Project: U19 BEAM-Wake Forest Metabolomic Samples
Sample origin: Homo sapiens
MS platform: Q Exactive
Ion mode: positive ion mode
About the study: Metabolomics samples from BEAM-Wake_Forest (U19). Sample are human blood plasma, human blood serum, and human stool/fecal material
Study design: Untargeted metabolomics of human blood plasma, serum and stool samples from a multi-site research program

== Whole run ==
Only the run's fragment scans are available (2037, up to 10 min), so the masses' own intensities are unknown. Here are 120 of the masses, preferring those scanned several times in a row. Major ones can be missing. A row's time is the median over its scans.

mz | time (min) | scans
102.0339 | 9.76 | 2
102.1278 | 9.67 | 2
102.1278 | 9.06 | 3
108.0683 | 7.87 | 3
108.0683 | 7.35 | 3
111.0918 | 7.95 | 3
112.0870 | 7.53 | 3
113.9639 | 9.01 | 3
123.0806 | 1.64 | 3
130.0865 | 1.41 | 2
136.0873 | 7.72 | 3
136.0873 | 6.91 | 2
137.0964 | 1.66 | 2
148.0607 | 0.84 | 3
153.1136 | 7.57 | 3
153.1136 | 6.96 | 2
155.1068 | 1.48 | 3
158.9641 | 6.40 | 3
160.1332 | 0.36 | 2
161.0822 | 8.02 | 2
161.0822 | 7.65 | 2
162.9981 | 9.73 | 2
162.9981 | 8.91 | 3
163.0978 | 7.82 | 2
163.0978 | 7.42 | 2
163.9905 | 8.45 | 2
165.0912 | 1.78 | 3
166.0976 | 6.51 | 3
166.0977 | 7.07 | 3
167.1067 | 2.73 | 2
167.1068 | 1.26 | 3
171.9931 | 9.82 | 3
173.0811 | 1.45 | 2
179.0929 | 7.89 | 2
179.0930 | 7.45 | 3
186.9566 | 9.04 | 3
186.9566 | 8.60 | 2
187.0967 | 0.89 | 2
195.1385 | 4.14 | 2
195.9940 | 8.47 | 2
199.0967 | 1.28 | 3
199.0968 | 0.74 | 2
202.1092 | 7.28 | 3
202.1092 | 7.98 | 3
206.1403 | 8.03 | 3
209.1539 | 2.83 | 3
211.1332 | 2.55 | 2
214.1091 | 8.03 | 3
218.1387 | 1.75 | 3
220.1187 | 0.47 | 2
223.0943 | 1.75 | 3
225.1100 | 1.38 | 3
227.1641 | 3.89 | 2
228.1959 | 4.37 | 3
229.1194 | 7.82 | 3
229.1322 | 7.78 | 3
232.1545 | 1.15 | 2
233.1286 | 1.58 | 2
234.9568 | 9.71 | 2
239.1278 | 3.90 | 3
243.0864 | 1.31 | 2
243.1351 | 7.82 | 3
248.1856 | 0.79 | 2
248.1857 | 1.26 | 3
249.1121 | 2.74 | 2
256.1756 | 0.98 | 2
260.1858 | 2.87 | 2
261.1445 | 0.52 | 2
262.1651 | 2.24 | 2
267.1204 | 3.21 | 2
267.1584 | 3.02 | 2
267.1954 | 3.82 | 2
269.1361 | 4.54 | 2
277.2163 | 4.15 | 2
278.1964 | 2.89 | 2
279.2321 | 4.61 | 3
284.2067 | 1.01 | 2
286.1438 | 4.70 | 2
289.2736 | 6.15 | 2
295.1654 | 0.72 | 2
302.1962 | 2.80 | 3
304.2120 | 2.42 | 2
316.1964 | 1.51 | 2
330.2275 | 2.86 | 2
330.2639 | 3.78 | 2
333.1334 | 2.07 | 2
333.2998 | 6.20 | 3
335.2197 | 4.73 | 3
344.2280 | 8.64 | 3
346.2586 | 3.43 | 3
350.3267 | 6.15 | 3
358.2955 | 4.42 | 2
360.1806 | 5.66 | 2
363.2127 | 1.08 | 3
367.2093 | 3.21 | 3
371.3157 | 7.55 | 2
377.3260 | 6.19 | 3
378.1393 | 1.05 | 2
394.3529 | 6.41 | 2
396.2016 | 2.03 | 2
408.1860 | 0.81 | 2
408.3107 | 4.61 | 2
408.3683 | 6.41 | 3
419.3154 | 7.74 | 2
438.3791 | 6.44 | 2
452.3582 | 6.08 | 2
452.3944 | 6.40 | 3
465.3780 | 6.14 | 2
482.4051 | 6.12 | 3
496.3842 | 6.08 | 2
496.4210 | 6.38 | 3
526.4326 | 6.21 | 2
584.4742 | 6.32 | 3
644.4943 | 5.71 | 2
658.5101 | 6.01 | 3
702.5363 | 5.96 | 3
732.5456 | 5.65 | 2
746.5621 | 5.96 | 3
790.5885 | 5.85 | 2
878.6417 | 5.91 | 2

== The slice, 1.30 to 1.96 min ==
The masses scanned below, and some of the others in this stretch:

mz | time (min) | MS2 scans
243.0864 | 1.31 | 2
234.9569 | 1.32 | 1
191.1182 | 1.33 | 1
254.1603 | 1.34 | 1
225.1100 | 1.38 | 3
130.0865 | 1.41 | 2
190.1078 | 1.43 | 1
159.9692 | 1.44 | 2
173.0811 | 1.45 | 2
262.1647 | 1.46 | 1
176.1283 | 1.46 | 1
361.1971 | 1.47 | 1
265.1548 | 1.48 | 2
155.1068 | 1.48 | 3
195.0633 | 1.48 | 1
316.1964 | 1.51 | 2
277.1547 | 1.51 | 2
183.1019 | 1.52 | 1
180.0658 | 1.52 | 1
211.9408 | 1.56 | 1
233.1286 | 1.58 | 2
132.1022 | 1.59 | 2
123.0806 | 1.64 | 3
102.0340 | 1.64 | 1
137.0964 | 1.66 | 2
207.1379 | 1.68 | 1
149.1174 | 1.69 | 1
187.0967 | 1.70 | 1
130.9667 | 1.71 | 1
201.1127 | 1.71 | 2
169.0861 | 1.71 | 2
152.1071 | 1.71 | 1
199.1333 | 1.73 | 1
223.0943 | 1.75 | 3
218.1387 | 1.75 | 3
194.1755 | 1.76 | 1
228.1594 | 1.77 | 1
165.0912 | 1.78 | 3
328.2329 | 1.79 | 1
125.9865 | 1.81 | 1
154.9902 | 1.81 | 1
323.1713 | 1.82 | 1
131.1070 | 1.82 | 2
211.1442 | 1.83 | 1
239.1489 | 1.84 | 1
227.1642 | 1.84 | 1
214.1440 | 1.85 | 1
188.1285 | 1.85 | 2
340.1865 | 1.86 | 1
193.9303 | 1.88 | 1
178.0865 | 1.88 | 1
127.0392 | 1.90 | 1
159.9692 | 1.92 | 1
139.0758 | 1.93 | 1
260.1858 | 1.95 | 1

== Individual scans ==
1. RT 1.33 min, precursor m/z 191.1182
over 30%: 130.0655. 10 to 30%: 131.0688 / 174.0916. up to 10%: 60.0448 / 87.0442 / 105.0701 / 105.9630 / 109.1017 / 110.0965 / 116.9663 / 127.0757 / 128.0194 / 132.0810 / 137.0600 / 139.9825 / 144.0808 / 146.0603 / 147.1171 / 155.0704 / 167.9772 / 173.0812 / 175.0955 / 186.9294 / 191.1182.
Tentatively Tryptophanol, NC(CO)Cc1c[nH]c2ccccc12 (C11H14N2O, [M+H]+). Class: Indoles and derivatives.
Annotated peaks:
- 191.1182 C11H15N2O+ precursor
- 174.0916 C11H12NO+ loss of NH3
- 132.0810 C9H10N+ loss of C2H5NO
- 130.0655 C9H8N+ loss of C2H7NO
- 60.0448 C2H6NO+
Candidates for C11H14N2O [M+H]+, with the chance of each:
- Tryptophanol, NC(CO)Cc1c[nH]c2ccccc12: 0.70
- not listed: 0.30

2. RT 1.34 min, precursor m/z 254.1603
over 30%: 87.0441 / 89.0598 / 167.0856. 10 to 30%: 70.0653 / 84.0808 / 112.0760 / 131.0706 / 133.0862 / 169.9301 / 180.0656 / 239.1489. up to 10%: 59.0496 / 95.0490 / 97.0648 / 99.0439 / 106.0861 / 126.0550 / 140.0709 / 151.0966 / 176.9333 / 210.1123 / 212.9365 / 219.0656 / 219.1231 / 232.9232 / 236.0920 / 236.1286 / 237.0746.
Best ion formula, uncertain: C10H24NO6+.
Annotated peaks:
- 219.1231 C10H19O5+ loss of H2O + NH3
- 151.0966 C6H15O4+
- 133.0862 C6H13O3+
- 131.0706 C6H11O3+
- 99.0439 C5H7O2+
- 97.0648 C6H9O+
- 95.0490 C6H7O+
- 89.0598 C4H9O2+
- 87.0441 C4H7O2+
- 59.0496 C3H7O+

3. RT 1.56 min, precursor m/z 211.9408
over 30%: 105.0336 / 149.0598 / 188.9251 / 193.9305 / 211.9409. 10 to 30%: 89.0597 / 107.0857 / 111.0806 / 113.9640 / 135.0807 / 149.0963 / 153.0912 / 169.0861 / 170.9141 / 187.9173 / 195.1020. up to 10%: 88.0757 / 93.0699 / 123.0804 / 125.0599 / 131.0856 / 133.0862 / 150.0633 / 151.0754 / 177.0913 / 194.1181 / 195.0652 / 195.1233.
Mass differences fit H2O to 193.9305, H3PO4 to 113.9640.

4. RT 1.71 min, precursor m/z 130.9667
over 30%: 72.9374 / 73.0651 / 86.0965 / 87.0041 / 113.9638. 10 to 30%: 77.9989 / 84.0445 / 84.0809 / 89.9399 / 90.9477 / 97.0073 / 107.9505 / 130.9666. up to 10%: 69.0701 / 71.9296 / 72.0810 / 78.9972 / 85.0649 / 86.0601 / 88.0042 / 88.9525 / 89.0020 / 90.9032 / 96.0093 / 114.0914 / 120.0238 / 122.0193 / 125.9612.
Probably not a sample metabolite as such: iron adduct ion, FeC2H5NO2+. This scan alone may not settle the call.

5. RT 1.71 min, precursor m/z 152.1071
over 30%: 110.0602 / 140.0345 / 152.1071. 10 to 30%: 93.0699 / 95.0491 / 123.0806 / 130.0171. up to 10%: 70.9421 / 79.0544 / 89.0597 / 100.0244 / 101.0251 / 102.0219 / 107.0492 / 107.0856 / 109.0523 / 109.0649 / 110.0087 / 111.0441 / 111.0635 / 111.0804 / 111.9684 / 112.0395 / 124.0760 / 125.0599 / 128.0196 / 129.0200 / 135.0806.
C9H14NO+; most likely C9H13NO as [M+H]+. No structure assigned.
Annotated peaks:
- 152.1071 C9H14NO+ precursor
- 135.0806 C9H11O+ loss of NH3
- 124.0760 C7H10NO+ loss of C2H4
- 123.0806 C8H11O+ loss of CH3N
- 111.0804 C7H11O+ loss of C2H3N
- 110.0602 C6H8NO+ loss of C3H6
- 109.0649 C7H9O+ loss of C2H5N
- 107.0856 C8H11+ loss of CH3NO
- 107.0492 C7H7O+ loss of C2H7N
- 95.0491 C6H7O+ loss of C3H7N
- 93.0699 C7H9+ loss of C2H5NO
- 79.0544 C6H7+ loss of C3H7NO

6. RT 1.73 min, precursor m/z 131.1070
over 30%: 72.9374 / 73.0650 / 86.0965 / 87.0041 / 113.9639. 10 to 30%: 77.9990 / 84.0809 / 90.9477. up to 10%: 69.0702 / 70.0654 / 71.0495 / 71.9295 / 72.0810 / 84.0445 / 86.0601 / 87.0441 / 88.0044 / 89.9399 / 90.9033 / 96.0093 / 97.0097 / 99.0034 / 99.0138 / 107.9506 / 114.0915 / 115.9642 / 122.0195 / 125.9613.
Low-mass fragments fit 86.0965 C5H12N+, 84.0809 C5H10N+, 73.0650 C4H9O+. Often a marker: 86.0965 (leucine or isoleucine immonium); isomers are possible.

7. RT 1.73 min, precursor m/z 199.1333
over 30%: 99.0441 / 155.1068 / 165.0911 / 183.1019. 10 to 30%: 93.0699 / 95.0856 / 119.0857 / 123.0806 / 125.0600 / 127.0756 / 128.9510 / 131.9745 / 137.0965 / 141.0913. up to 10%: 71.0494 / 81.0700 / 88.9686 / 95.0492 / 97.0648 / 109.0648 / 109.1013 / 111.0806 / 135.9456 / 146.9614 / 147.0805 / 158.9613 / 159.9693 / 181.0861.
C11H19O3+; most likely C11H18O3 as [M+H]+. No structure assigned.
Annotated peaks:
- 183.1019 C10H15O3+ loss of CH4
- 165.0911 C10H13O2+
- 155.1068 C9H15O2+ loss of C2H4O
- 147.0805 C10H11O+
- 141.0913 C8H13O2+ loss of C3H6O
- 137.0965 C9H13O+ loss of C2H6O2
- 127.0756 C7H11O2+ loss of C4H8O
- 125.0600 C7H9O2+ loss of C4H10O
- 123.0806 C8H11O+ loss of C3H8O2
- 119.0857 C9H11+
- 109.1013 C8H13+ loss of C3H6O3
- 109.0648 C7H9O+ loss of C4H10O2
- 99.0441 C5H7O2+
- 97.0648 C6H9O+
- 95.0856 C7H11+
- 95.0492 C6H7O+
- 93.0699 C7H9+
- 81.0700 C6H9+
- 71.0494 C4H7O+

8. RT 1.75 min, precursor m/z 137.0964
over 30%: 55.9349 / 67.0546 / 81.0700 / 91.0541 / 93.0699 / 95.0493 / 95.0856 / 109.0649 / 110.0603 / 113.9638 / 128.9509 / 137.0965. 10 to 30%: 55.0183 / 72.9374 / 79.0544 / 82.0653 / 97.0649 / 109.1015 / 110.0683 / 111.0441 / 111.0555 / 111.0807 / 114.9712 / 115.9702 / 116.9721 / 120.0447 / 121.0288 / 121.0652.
Composition C9H13O+; not identified further.
Annotated peaks:
- 137.0965 C9H13O+ precursor
- 121.0652 C8H9O+ loss of CH4
- 111.0807 C7H11O+ loss of C2H2
- 109.1015 C8H13+ loss of CO
- 109.0649 C7H9O+ loss of C2H4
- 97.0649 C6H9O+ loss of C3H4
- 95.0856 C7H11+ loss of C2H2O
- 95.0493 C6H7O+ loss of C3H6
- 93.0699 C7H9+ loss of C2H4O
- 91.0541 C7H7+ loss of C2H6O
- 81.0700 C6H9+ loss of C3H4O
- 79.0544 C6H7+ loss of C3H6O
- 67.0546 C5H7+ loss of C4H6O
- 55.0183 C3H3O+ loss of C6H10

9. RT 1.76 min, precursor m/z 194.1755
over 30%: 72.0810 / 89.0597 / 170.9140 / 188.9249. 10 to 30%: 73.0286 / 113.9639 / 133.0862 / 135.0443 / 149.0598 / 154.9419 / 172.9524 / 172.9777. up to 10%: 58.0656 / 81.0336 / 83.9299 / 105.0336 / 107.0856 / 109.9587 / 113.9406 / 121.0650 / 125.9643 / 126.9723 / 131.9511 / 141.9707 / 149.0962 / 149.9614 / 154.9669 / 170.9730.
Unassigned.

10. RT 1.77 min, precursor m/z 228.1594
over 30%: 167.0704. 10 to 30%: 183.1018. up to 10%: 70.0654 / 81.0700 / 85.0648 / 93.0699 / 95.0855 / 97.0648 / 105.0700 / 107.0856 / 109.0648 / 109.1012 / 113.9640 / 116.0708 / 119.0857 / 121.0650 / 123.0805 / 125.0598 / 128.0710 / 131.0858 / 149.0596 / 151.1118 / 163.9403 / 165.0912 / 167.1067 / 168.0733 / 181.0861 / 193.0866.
C12H22NO3+; most likely C12H18O3 as [M+NH4]+. No structure assigned. Some main peaks are unassigned, so the spectrum may be mixed.

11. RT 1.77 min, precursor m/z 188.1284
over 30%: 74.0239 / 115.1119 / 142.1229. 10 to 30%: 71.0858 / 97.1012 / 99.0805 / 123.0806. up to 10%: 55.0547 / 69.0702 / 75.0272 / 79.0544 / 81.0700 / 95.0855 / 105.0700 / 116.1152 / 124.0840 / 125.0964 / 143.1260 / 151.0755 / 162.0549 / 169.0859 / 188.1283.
Likely 2-amino-4-oxononanoic acid, CCCCCC(=O)CC(N)C(=O)O (C9H17NO3, [M+H]+). Class: Carboxylic acids and derivatives.
Annotated peaks:
- 188.1283 C9H18NO3+ precursor
- 142.1229 C8H16NO+ loss of CH2O2
- 123.0806 C8H11O+
- 115.1119 C7H15O+ loss of C2H3NO2
- 99.0805 C6H11O+ loss of C3H7NO2
- 97.1012 C7H13+ loss of C2H5NO3
- 95.0855 C7H11+ loss of C2H7NO3
- 74.0239 C2H4NO2+
- 71.0858 C5H11+
- 55.0547 C4H7+
Candidates for C9H17NO3 [M+H]+, with the chance of each:
- 2-amino-4-oxononanoic acid, CCCCCC(=O)CC(N)C(=O)O: 0.70
- not listed: 0.30

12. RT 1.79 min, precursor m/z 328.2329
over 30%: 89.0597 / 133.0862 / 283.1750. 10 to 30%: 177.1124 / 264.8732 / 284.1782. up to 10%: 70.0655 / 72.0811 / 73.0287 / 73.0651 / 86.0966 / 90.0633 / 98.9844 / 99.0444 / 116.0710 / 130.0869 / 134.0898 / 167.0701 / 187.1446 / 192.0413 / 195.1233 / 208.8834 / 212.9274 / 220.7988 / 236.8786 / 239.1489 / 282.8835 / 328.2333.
Tentatively CCOCCOCCOCCOCCOCCOCCO (C14H30O7, [M+NH4]+). Class: Organooxygen compounds.
Annotated peaks:
- 328.2333 C14H34NO7+ precursor
- 283.1750 C12H27O7+ loss of C2H7N
- 195.1233 C8H19O5+
- 177.1124 C8H17O4+
- 133.0862 C6H13O3+
- 89.0597 C4H9O2+
Candidates for C14H30O7 [M+NH4]+, with the chance of each:
- CCOCCOCCOCCOCCOCCOCCO: 0.60
- not listed: 0.40

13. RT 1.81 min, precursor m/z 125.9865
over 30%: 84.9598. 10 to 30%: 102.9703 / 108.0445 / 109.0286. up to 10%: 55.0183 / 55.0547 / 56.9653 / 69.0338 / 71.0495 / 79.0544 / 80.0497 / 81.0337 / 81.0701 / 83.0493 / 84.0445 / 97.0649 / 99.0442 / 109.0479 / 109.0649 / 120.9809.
Probably not a sample metabolite as such: calcium adduct ion, CaC3H4NO2+.

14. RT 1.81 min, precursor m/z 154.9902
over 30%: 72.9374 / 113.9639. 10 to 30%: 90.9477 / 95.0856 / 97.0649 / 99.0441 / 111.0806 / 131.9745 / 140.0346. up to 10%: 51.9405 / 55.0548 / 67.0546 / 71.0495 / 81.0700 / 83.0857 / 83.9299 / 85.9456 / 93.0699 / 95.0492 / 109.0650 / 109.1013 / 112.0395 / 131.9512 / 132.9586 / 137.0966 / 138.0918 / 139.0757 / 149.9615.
Probably not a sample metabolite as such: iron adduct ion, FeC4H7N2O+.

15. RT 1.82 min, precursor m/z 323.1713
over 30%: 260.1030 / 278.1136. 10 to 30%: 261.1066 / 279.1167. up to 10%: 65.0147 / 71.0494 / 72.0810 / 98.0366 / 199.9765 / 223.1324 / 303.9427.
C15H23N4O4+; most likely C15H22N4O4 as [M+H]+. No structure assigned. This scan alone may not settle the call.
Annotated peaks:
- 278.1136 C13H16N3O4+ loss of C2H7N
- 260.1030 C13H14N3O3+
- 223.1324 C13H19O3+
- 72.0810 C4H10N+

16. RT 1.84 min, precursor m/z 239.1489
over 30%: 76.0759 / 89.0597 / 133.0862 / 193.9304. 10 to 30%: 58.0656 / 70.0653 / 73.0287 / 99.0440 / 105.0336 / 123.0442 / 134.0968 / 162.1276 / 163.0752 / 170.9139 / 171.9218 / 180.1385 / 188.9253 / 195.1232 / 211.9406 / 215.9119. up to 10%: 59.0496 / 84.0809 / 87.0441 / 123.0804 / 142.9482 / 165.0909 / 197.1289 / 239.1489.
Low-mass fragments fit 134.0968 C9H12N+, 133.0862 C6H13O3+, 89.0597 C4H9O2+, 84.0809 C5H10N+, 76.0759 C3H10NO+, 70.0653 C4H8N+, 59.0496 C3H7O+, 58.0656 C3H8N+. Often a marker: 133.0862 (polyethylene glycol unit), 89.0597 (polyethylene glycol unit); isomers are possible.

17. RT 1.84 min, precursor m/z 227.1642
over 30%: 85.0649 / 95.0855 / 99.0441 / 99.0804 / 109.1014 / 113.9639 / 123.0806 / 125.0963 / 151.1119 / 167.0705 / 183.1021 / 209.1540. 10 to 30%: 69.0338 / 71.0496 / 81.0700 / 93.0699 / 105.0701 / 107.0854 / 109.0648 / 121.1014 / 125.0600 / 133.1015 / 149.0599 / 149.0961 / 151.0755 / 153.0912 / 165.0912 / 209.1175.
Mass differences fit H2O to 209.1540. Low-mass fragments fit 151.1119 C10H15O+, 125.0963 C8H13O+, 125.0600 C7H9O2+, 123.0806 C8H11O+, 121.1014 C9H13+, 109.1014 C8H13+, 109.0648 C7H9O+, 107.0854 C8H11+, 99.0804 C6H11O+, 99.0441 C5H7O2+, 95.0855 C7H11+, 93.0699 C7H9+, 85.0649 C5H9O+, 81.0700 C6H9+, 71.0496 C4H7O+, 69.0338 C4H5O+.

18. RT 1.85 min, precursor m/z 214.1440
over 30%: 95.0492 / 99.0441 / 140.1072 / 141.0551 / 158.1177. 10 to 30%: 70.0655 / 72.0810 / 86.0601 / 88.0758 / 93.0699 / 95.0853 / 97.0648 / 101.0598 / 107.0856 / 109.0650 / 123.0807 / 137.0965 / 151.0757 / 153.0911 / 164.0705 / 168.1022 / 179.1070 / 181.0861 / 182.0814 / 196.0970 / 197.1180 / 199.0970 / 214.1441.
Best ion formula, uncertain: C11H20NO3+.
Annotated peaks:
- 214.1441 C11H20NO3+ precursor
- 197.1180 C11H17O3+ loss of NH3
- 179.1070 C11H15O2+ loss of H2O + NH3
- 168.1022 C9H14NO2+ loss of C2H6O
- 158.1177 C8H16NO2+ loss of C3H4O
- 153.0911 C9H13O2+ loss of C2H7NO
- 151.0757 C9H11O2+
- 141.0551 C7H9O3+ loss of C4H11N
- 137.0965 C9H13O+ loss of C2H7NO2
- 123.0807 C8H11O+ loss of C3H9NO2
- 109.0650 C7H9O+
- 107.0856 C8H11+
- 101.0598 C5H9O2+
- 99.0441 C5H7O2+
- 97.0648 C6H9O+
- 95.0853 C7H11+
- 95.0492 C6H7O+
- 93.0699 C7H9+

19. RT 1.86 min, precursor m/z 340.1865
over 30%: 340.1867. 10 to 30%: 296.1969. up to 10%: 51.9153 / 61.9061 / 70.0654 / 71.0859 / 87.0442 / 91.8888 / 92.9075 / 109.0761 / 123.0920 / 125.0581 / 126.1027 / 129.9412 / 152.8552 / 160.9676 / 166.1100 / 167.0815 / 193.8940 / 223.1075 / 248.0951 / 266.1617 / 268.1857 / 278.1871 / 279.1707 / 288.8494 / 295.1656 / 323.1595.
Best ion formula, uncertain: C16H26N3O5+.
Annotated peaks:
- 340.1867 C16H26N3O5+ precursor
- 323.1595 C16H23N2O5+ loss of NH3
- 296.1969 C15H26N3O3+ loss of CO2
- 295.1656 C15H23N2O4+ loss of CH3NO
- 279.1707 C15H23N2O3+ loss of CH3NO2
- 278.1871 C15H24N3O2+ loss of CH2O3
- 223.1075 C11H15N2O3+
- 167.0815 C8H11N2O2+
- 166.1100 C9H14N2O+•
- 126.1027 C6H12N3+
- 125.0581 C5H7N3O+•
- 123.0920 C7H11N2+
- 109.0761 C6H9N2+
- 87.0442 C4H7O2+
- 71.0859 C5H11+
- 70.0654 C4H8N+

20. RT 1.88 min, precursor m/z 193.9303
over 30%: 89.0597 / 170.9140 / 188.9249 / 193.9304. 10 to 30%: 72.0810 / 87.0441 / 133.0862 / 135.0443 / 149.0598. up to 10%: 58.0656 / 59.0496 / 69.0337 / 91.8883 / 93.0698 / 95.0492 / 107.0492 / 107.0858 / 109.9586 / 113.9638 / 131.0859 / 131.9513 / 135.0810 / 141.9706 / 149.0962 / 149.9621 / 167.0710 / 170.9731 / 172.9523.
No annotation.

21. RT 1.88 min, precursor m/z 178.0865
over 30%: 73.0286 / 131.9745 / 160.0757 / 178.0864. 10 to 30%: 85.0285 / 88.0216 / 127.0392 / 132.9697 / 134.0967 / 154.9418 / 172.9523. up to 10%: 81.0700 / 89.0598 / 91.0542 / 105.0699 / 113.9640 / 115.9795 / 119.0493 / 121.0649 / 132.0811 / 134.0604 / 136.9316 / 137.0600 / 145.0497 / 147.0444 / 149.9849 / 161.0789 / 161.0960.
Mass differences fit H2O to 160.0757, CH5N to 147.0444, CO2 to 134.0967, CH2O2 to 132.0811. Low-mass fragments fit 137.0600 C8H9O2+, 134.0967 C9H12N+, 132.0811 C9H10N+, 121.0649 C8H9O+, 105.0699 C8H9+, 91.0542 C7H7+, 85.0285 C4H5O2+, 81.0700 C6H9+, 73.0286 C3H5O2+. Often a marker: 91.0542 (benzyl or tropylium); isomers are possible.

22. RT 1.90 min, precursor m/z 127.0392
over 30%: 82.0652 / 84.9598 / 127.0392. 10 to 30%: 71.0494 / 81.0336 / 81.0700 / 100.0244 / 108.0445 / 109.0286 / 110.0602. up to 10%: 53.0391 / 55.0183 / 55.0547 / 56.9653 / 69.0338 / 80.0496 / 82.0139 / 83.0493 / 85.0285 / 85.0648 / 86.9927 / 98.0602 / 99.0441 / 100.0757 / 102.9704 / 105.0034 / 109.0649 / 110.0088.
Best ion formula, uncertain: C6H7O3+. This scan alone may not settle the call. Some main peaks are unassigned, so the spectrum may be mixed.

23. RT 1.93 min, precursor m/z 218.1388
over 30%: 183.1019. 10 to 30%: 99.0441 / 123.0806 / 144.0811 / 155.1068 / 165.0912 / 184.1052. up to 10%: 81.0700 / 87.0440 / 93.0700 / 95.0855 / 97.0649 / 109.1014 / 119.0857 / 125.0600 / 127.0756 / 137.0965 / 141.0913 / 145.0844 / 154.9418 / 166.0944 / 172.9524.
Composition C10H20NO4+; not identified further.
Annotated peaks:
- 183.1019 C10H15O3+ loss of H2O + NH3
- 165.0912 C10H13O2+ loss of 2 H2O + NH3
- 155.1068 C9H15O2+ loss of CH5NO2
- 141.0913 C8H13O2+ loss of C2H7NO2
- 137.0965 C9H13O+
- 127.0756 C7H11O2+ loss of C3H9NO2
- 125.0600 C7H9O2+
- 123.0806 C8H11O+
- 99.0441 C5H7O2+

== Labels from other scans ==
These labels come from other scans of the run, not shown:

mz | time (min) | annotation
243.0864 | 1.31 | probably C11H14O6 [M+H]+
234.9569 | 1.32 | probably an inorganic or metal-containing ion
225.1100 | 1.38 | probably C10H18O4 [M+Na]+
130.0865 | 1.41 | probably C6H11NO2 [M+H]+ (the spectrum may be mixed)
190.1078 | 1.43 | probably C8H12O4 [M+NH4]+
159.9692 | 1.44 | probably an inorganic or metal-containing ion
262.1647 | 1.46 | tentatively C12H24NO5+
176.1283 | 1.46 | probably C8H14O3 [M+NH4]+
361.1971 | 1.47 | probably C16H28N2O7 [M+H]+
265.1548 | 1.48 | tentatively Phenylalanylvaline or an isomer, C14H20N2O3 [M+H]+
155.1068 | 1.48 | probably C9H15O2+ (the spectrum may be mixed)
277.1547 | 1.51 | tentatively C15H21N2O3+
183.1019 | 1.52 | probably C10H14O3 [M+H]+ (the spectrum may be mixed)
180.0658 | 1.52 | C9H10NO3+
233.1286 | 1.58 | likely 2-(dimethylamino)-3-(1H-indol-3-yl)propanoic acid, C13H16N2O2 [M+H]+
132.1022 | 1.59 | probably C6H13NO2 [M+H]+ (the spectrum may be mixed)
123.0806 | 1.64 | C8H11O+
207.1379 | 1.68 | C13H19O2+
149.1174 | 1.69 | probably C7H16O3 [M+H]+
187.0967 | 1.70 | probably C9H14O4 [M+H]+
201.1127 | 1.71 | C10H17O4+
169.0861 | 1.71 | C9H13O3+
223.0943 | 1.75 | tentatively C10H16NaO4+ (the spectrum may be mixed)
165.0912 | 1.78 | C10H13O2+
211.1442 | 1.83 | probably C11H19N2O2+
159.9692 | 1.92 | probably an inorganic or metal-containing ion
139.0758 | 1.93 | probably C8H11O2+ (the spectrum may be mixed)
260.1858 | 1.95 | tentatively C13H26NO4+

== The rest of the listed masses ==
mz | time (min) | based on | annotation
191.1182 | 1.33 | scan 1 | tentatively Tryptophanol, C11H14N2O [M+H]+
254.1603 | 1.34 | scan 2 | tentatively C10H24NO6+
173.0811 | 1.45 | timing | probably [M+H]+ of the molecule that gives 190.1078 (C8H12O4)
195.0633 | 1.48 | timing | probably [M+Na]+ of the molecule that gives 190.1078 (C8H12O4)
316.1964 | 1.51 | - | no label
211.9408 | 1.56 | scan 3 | no label
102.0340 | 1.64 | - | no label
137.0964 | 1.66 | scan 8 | C9H13O+
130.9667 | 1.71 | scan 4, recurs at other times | probably an iron adduct ion (perhaps background, or a peak's tail)
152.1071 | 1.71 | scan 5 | probably C9H13NO [M+H]+
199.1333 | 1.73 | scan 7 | probably C11H18O3 [M+H]+
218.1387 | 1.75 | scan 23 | C10H20NO4+
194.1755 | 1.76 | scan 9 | no label
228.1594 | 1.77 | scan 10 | probably C12H18O3 [M+NH4]+ (the spectrum may be mixed)
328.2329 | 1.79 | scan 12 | tentatively CCOCCOCCOCCOCCOCCOCCO, C14H30O7 [M+NH4]+, usually a lab contaminant
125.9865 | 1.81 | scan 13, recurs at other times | probably a calcium adduct ion (perhaps background, or a peak's tail)
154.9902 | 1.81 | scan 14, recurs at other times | probably an iron adduct ion (perhaps background, or a peak's tail)
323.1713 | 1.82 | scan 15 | probably C15H22N4O4 [M+H]+
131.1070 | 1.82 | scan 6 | no label
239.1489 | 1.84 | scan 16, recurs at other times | no label (perhaps background, or a peak's tail)
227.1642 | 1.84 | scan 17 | no label
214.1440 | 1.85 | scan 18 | tentatively C11H20NO3+
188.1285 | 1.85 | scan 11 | likely 2-amino-4-oxononanoic acid, C9H17NO3 [M+H]+
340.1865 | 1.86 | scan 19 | tentatively C16H26N3O5+
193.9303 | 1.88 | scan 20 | no label
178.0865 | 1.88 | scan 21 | no label
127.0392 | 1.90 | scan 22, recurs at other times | tentatively C6H7O3+ (the spectrum may be mixed) (perhaps background, or a peak's tail)

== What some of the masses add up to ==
- At 1.43 min, 3 masses probably come from one molecule, C8H12O4: 190.1078 [M+NH4]+, 173.0811 [M+H]+ and 195.0633 [M+Na]+.